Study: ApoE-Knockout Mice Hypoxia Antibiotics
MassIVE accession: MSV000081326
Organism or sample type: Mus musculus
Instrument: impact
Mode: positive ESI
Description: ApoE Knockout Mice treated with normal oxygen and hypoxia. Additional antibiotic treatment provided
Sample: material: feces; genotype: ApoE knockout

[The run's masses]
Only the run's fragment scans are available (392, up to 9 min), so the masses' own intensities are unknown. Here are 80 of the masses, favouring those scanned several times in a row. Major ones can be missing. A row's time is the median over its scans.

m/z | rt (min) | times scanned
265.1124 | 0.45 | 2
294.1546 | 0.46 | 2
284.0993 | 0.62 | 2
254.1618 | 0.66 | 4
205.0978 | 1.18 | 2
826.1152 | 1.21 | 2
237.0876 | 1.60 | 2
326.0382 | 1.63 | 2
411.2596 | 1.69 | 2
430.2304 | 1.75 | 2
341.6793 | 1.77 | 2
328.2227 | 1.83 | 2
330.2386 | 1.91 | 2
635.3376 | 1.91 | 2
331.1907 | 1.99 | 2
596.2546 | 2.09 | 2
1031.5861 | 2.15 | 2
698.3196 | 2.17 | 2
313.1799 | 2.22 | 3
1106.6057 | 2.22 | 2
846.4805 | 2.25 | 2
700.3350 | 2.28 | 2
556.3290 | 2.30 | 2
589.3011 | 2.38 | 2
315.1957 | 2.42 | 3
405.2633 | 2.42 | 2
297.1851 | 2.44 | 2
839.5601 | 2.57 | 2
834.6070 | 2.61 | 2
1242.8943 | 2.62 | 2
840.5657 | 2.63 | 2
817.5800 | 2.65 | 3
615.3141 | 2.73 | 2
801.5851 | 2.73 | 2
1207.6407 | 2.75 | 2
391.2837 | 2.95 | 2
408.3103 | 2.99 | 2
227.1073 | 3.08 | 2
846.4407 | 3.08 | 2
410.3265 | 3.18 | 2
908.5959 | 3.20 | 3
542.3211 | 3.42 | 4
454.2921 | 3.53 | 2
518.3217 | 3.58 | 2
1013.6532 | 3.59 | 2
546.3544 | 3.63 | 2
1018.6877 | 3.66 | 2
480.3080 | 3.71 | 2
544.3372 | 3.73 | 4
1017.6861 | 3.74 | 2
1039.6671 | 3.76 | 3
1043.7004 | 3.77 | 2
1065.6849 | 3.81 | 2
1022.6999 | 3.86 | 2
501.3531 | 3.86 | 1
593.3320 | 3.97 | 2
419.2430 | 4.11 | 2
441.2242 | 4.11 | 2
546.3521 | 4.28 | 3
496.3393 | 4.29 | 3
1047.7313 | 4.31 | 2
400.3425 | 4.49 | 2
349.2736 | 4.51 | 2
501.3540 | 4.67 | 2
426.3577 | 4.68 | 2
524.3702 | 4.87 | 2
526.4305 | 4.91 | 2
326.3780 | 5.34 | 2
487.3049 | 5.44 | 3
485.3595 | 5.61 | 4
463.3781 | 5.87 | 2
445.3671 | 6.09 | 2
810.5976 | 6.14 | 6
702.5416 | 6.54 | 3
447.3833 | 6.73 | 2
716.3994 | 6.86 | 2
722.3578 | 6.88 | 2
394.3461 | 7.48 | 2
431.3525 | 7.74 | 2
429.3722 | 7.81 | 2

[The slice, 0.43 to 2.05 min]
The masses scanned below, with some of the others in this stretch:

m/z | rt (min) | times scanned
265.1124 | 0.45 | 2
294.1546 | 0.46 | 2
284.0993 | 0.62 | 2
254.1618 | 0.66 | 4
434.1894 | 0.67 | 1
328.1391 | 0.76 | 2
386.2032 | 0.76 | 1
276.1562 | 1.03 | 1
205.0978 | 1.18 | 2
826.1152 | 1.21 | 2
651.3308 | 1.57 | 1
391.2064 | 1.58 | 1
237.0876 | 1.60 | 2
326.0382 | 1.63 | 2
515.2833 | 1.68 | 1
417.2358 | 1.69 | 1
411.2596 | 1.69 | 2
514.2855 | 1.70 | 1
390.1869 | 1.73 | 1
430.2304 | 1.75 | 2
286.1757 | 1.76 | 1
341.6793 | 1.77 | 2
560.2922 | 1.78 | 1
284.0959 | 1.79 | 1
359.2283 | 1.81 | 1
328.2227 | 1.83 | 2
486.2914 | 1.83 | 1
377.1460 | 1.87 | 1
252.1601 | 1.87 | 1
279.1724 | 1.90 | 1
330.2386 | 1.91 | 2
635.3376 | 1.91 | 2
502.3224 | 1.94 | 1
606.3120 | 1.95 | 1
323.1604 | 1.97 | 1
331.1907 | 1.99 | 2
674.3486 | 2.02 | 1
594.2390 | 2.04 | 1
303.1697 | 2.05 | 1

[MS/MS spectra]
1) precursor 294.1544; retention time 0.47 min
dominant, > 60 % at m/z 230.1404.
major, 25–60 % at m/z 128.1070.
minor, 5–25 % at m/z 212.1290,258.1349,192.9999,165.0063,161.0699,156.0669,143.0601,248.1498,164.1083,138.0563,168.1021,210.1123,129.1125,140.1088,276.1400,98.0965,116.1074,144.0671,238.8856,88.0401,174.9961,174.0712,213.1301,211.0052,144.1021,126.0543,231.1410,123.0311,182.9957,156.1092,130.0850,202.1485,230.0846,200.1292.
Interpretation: C12H24NO7+; most likely C12H23NO7 as [M+H]+. No structure assigned. Estimated probability 0.96.
Peak assignments: 88.0401: C3H6NO2+ | 98.0965: C6H12N+ | 116.1074: C6H14NO+ | 126.0543: C6H8NO2+ | 128.1070: C7H14NO+ | 130.0850: C6H12NO2+ | 138.0563: C7H8NO2+ | 140.1088: C8H14NO+ | 144.0671: C6H10NO3+ | 144.1021: C7H14NO2+ | 156.0669: C7H10NO3+ | 164.1083: C10H14NO+ | 168.1021: C9H14NO2+ | 200.1292: C10H18NO3+ | 210.1123: C11H16NO3+ | 212.1290: C11H18NO3+ | 230.1404: C11H20NO4+ | 248.1498: C11H22NO5+ | 258.1349: C12H20NO5+

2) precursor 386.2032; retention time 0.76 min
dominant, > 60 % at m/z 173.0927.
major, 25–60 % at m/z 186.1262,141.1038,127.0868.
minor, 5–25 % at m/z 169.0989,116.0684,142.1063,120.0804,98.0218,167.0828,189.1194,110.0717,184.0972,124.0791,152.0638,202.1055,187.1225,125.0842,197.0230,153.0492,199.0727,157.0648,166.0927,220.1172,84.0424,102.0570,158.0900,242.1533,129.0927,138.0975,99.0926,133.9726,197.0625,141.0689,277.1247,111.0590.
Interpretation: C16H28N5O6+; most likely C16H27N5O6 as [M+H]+. No structure assigned. This scan alone may not settle the call. Estimated probability 0.91.
Candidates for C16H27N5O6 [M+H]+, with the chance of each: CC(C)C(NC(=O)C(N)CC(N)=O)C(=O)N1CCCC1C(=O)NCC(=O)O (in silico) 17% | other 83%
Peak assignments: 99.0926: C5H11N2+ | 110.0717: C5H8N3+ | 120.0804: C8H10N+ | 127.0868: C6H11N2O+ | 133.9726: C2NO6+ | 141.0689: C11H9+ | 141.1038: C7H13N2O+ | 157.0648: C11H9O+ | 167.0828: C8H11N2O2+ | 169.0989: C8H13N2O2+ | 173.0927: C7H13N2O3+ | 184.0972: C9H14NO3+ | 187.1225: C12H15N2+ | 199.0727: C8H11N2O4+

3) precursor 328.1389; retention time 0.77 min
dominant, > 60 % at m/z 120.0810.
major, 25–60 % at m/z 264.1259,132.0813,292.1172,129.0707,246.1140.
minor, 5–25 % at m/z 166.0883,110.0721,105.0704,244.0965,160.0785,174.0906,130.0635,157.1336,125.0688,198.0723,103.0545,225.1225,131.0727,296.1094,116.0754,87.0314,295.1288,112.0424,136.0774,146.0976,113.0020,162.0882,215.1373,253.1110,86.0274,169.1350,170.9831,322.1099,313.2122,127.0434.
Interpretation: Tentative composition C15H22NO7+. Estimated probability 0.76.
Peak assignments: 103.0545: C8H7+ | 105.0704: C8H9+ | 120.0810: C8H10N+ | 129.0707: C10H9+ | 132.0813: C9H10N+ | 136.0774: C8H10NO+ | 146.0976: C10H12N+ | 166.0883: C9H12NO2+ | 174.0906: C11H12NO+ | 244.0965: C14H14NO3+ | 246.1140: C14H16NO3+ | 264.1259: C14H18NO4+ | 292.1172: C15H18NO5+

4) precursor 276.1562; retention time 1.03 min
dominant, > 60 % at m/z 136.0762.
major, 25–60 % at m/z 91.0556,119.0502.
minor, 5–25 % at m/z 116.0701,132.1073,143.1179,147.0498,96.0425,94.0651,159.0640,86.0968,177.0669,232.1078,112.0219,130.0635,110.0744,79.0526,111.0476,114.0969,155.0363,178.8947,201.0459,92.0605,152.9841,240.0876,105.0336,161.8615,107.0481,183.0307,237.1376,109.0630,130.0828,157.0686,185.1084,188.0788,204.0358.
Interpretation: Small ions: 116.0701 C5H10NO2+, 86.0968 C5H12N+. Formula: undetermined. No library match.

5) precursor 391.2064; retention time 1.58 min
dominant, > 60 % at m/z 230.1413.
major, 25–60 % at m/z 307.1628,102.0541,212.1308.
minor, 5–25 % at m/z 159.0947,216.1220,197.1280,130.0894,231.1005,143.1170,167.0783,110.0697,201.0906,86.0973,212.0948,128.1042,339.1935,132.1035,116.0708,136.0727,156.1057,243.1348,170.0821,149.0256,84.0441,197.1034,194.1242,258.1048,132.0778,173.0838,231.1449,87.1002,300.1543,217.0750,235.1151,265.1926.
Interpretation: Small ions: 132.1035 C6H14NO2+, 116.0708 C5H10NO2+, 102.0541 C4H8NO2+, 86.0973 C5H12N+. Possible markers: 86.0973 (leucine or isoleucine immonium). Formula: undetermined. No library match.

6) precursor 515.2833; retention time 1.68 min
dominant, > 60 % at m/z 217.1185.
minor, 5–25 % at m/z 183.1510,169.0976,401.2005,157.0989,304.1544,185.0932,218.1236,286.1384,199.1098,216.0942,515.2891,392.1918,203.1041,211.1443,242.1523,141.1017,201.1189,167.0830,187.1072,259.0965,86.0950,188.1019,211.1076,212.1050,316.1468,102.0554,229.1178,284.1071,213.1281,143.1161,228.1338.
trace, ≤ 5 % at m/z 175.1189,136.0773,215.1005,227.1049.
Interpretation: Small ions: 102.0554 C4H8NO2+, 86.0950 C5H12N+. Formula: undetermined. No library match.

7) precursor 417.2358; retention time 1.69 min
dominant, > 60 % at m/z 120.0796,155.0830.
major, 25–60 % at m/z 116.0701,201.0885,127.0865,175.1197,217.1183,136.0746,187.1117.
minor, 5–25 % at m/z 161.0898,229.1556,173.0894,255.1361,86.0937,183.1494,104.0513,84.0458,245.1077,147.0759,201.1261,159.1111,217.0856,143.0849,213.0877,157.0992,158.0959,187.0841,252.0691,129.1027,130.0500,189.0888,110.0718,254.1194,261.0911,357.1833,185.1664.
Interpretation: Small ions: 147.0759 C5H11N2O3+, 116.0701 C5H10NO2+, 84.0458 C4H6NO+. Possible markers: 84.0458 (glutamate or glutamine fragment). Formula: undetermined. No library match.

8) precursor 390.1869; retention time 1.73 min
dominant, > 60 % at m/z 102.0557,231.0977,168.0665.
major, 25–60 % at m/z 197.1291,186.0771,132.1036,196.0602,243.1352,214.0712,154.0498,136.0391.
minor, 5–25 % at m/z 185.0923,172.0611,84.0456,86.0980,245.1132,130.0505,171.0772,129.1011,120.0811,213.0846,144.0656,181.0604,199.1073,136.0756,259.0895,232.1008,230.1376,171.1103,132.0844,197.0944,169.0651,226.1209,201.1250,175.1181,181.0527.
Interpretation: C16H28N3O8+; most likely C16H27N3O8 as [M+H]+. No structure assigned. Estimated probability 0.70.
Peak assignments: 84.0456: C4H6NO+ | 86.0980: C5H12N+ | 102.0557: C4H8NO2+ | 120.0811: C8H10N+ | 129.1011: C6H13N2O+ | 130.0505: C5H8NO3+ | 132.1036: C6H14NO2+ | 136.0391: C7H6NO2+ | 136.0756: C8H10NO+ | 144.0656: C6H10NO3+ | 154.0498: C7H8NO3+ | 168.0665: C8H10NO3+ | 169.0651: C12H9O+ | 171.0772: C7H11N2O3+ | 172.0611: C7H10NO4+ | 181.0604: C8H9N2O3+ | 185.0923: C8H13N2O3+ | 186.0771: C8H12NO4+ | 196.0602: C9H10NO4+ | 197.1291: C10H17N2O2+ | 199.1073: C9H15N2O3+ | 201.1250: C9H17N2O3+ | 214.0712: C9H12NO5+ | 230.1376: C11H20NO4+ | 231.0977: C9H15N2O5+ | 243.1352: C11H19N2O4+ | 245.1132: C10H17N2O5+

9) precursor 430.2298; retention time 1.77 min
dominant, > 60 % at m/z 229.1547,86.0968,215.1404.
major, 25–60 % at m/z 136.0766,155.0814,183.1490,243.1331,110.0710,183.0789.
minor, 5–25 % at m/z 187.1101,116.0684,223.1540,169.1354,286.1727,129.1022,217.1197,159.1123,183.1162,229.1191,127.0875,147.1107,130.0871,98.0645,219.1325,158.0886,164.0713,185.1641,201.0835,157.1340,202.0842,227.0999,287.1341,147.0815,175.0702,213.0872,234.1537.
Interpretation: Small ions: 169.1354 C9H17N2O+, 86.0968 C5H12N+. Possible markers: 86.0968 (leucine or isoleucine immonium). Formula: undetermined. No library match.

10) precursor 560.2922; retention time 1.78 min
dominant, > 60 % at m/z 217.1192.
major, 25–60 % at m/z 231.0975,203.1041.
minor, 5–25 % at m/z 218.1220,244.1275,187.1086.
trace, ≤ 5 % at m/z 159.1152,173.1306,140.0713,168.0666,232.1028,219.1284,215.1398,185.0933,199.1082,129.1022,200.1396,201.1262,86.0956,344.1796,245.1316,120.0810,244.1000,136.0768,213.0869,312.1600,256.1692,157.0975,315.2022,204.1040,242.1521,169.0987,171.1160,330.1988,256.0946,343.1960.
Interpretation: Ion formula C24H42N5O10+; adduct and structure open. Estimated probability 1.00.
Peak assignments: 140.0713: C7H10NO2+ | 168.0666: C8H10NO3+ | 173.1306: C8H17N2O2+ | 187.1086: C8H15N2O3+ | 203.1041: C8H15N2O4+ | 217.1192: C9H17N2O4+ | 231.0975: C9H15N2O5+

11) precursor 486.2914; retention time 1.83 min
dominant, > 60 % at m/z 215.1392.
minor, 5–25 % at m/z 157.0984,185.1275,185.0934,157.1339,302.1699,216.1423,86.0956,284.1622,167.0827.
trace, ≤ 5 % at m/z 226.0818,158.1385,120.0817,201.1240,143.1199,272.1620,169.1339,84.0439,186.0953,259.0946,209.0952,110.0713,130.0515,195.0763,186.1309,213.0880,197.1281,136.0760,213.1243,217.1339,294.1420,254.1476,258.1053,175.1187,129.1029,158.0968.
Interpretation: C22H40N5O7+; most likely C22H39N5O7 as [M+H]+. No structure assigned. Estimated probability 0.95.
Candidates for C22H39N5O7 [M+H]+, with the chance of each: CC(C)CC(N)C(=O)NC(C)C(=O)NC(CO)C(=O)N1CCCC1C(=O)NC(C(=O)O)C(C)C (in silico) 9% | CC(C)CC(NC(=O)C(C)N)C(=O)NC(CO)C(=O)N1CCCC1C(=O)NC(C(=O)O)C(C)C (in silico) 3% | other 88%
Peak assignments: 86.0956: C5H12N+ | 120.0817: C8H10N+ | 157.0984: C7H13N2O2+ | 157.1339: C8H17N2O+ | 167.0827: C8H11N2O2+ | 185.0934: C8H13N2O3+ | 215.1392: C10H19N2O3+ | 226.0818: C9H12N3O4+ | 284.1622: C13H22N3O4+

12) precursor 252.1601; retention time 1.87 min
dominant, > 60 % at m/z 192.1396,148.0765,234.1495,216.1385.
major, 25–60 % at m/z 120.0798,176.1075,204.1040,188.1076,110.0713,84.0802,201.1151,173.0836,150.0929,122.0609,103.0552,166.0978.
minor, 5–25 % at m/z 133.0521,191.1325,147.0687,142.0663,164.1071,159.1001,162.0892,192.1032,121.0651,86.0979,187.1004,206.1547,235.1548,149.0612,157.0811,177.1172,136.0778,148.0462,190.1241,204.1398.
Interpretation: C14H22NO3+; most likely C14H21NO3 as [M+H]+. No structure assigned. Estimated probability 0.91.
Peak assignments: 84.0802: C5H10N+ | 86.0979: C5H12N+ | 103.0552: C8H7+ | 120.0798: C8H10N+ | 121.0651: C8H9O+ | 122.0609: C7H8NO+ | 148.0765: C9H10NO+ | 149.0612: C9H9O2+ | 150.0929: C9H12NO+ | 164.1071: C10H14NO+ | 176.1075: C11H14NO+ | 188.1076: C12H14NO+ | 190.1241: C12H16NO+ | 192.1032: C11H14NO2+ | 192.1396: C12H18NO+ | 204.1040: C12H14NO2+ | 204.1398: C13H18NO+ | 206.1547: C13H20NO+ | 216.1385: C14H18NO+ | 234.1495: C14H20NO2+

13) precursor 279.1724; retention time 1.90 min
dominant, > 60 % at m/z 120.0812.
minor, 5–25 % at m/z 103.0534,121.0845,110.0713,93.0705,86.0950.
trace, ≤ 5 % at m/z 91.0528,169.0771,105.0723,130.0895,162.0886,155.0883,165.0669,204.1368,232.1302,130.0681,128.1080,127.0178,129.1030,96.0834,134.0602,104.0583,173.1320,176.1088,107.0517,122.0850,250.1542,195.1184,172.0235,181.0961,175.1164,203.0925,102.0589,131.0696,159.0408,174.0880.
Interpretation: Tentatively 2-[[(2S)-2-amino-3-phenylpropanoyl]amino]hexanoic acid, CCCCC(NC(=O)C(N)Cc1ccccc1)C(=O)O or a related isomer (C15H22N2O3, [M+H]+). Estimated probability 0.52.
Peak assignments: 86.0950: C5H12N+ | 93.0705: C7H9+ | 103.0534: C8H7+ | 120.0812: C8H10N+

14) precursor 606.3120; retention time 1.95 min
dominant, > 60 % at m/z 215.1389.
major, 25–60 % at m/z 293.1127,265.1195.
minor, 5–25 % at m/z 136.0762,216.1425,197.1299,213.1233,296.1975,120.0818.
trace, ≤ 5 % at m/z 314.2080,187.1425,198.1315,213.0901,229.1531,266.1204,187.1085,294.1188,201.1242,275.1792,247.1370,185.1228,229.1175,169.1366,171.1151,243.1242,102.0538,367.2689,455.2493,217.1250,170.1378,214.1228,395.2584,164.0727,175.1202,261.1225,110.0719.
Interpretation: C29H44N5O9+; most likely C29H43N5O9 as [M+H]+. No structure assigned. Estimated probability 0.95.
Candidates for C29H43N5O9 [M+H]+, with the chance of each: CC(C)C(NC(=O)C1CCCN1C(=O)C(NC(=O)C(CCC(=O)O)NC(=O)C(N)Cc1ccc(O)cc1)C(C)C)C(=O)O (in silico) 17% | other 83%
Peak assignments: 120.0818: C8H10N+ | 136.0762: C8H10NO+ | 197.1299: C10H17N2O2+ | 213.1233: C10H17N2O3+ | 215.1389: C10H19N2O3+ | 265.1195: C13H17N2O4+ | 296.1975: C15H26N3O3+ | 314.2080: C15H28N3O4+

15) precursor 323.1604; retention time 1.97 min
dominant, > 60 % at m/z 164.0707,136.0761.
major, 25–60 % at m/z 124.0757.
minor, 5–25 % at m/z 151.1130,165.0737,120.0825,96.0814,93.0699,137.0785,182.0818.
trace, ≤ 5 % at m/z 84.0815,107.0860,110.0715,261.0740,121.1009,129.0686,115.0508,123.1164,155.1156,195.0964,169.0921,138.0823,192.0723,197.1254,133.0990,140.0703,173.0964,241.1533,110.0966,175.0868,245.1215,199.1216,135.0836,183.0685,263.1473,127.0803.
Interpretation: Ion formula C16H23N2O5+; adduct and structure open. Estimated probability 0.92.
Peak assignments: 84.0815: C5H10N+ | 93.0699: C7H9+ | 96.0814: C6H10N+ | 107.0860: C8H11+ | 115.0508: C4H7N2O2+ | 120.0825: C8H10N+ | 121.1009: C9H13+ | 124.0757: C7H10NO+ | 129.0686: C10H9+ | 136.0761: C8H10NO+ | 151.1130: C10H15O+ | 164.0707: C9H10NO2+ | 182.0818: C9H12NO3+

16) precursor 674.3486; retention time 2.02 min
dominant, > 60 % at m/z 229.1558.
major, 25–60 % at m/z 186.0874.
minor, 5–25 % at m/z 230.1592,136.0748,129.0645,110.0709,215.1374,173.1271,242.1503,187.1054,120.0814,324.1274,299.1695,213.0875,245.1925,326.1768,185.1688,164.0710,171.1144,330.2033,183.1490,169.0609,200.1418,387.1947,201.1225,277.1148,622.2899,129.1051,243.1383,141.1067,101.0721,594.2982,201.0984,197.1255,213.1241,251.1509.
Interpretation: Small ions: 120.0814 C8H10N+, 101.0721 C4H9N2O+. Formula: undetermined. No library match.

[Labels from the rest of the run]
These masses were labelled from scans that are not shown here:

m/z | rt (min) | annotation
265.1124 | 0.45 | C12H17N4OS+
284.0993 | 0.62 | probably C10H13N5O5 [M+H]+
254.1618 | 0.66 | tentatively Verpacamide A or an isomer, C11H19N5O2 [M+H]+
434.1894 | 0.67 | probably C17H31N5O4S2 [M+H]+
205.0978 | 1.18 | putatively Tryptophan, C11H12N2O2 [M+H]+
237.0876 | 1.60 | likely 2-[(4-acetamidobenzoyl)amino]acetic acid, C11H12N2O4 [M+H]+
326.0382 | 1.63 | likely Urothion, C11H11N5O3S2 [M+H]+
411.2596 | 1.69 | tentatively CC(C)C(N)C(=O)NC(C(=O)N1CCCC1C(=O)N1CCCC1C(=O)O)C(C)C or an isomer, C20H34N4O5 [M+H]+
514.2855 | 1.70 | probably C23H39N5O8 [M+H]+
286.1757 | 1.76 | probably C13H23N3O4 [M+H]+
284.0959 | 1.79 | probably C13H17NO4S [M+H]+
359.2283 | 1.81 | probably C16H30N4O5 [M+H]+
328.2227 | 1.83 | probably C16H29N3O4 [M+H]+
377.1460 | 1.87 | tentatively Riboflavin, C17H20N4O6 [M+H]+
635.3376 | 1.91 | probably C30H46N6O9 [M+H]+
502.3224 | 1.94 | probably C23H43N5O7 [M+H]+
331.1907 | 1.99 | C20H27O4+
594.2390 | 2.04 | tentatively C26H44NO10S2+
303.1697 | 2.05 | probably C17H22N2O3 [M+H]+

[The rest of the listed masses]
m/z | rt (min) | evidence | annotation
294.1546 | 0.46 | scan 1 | probably C12H23NO7 [M+H]+
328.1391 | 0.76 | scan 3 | tentatively C15H22NO7+
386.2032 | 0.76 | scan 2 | probably C16H27N5O6 [M+H]+
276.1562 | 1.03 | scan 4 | no label
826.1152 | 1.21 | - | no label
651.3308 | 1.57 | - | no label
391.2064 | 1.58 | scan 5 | no label
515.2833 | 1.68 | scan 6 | no label
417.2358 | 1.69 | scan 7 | no label
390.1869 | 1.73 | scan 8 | probably C16H27N3O8 [M+H]+
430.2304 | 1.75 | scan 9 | no label
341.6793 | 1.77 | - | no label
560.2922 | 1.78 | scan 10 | C24H42N5O10+
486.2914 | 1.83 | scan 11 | probably C22H39N5O7 [M+H]+
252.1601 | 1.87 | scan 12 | probably C14H21NO3 [M+H]+
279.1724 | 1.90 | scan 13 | tentatively 2-[[(2S)-2-amino-3-phenylpropanoyl]amino]hexanoic acid or an isomer, C15H22N2O3 [M+H]+
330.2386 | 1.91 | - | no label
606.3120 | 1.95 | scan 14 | probably C29H43N5O9 [M+H]+
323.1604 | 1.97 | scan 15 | C16H23N2O5+
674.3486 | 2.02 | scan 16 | no label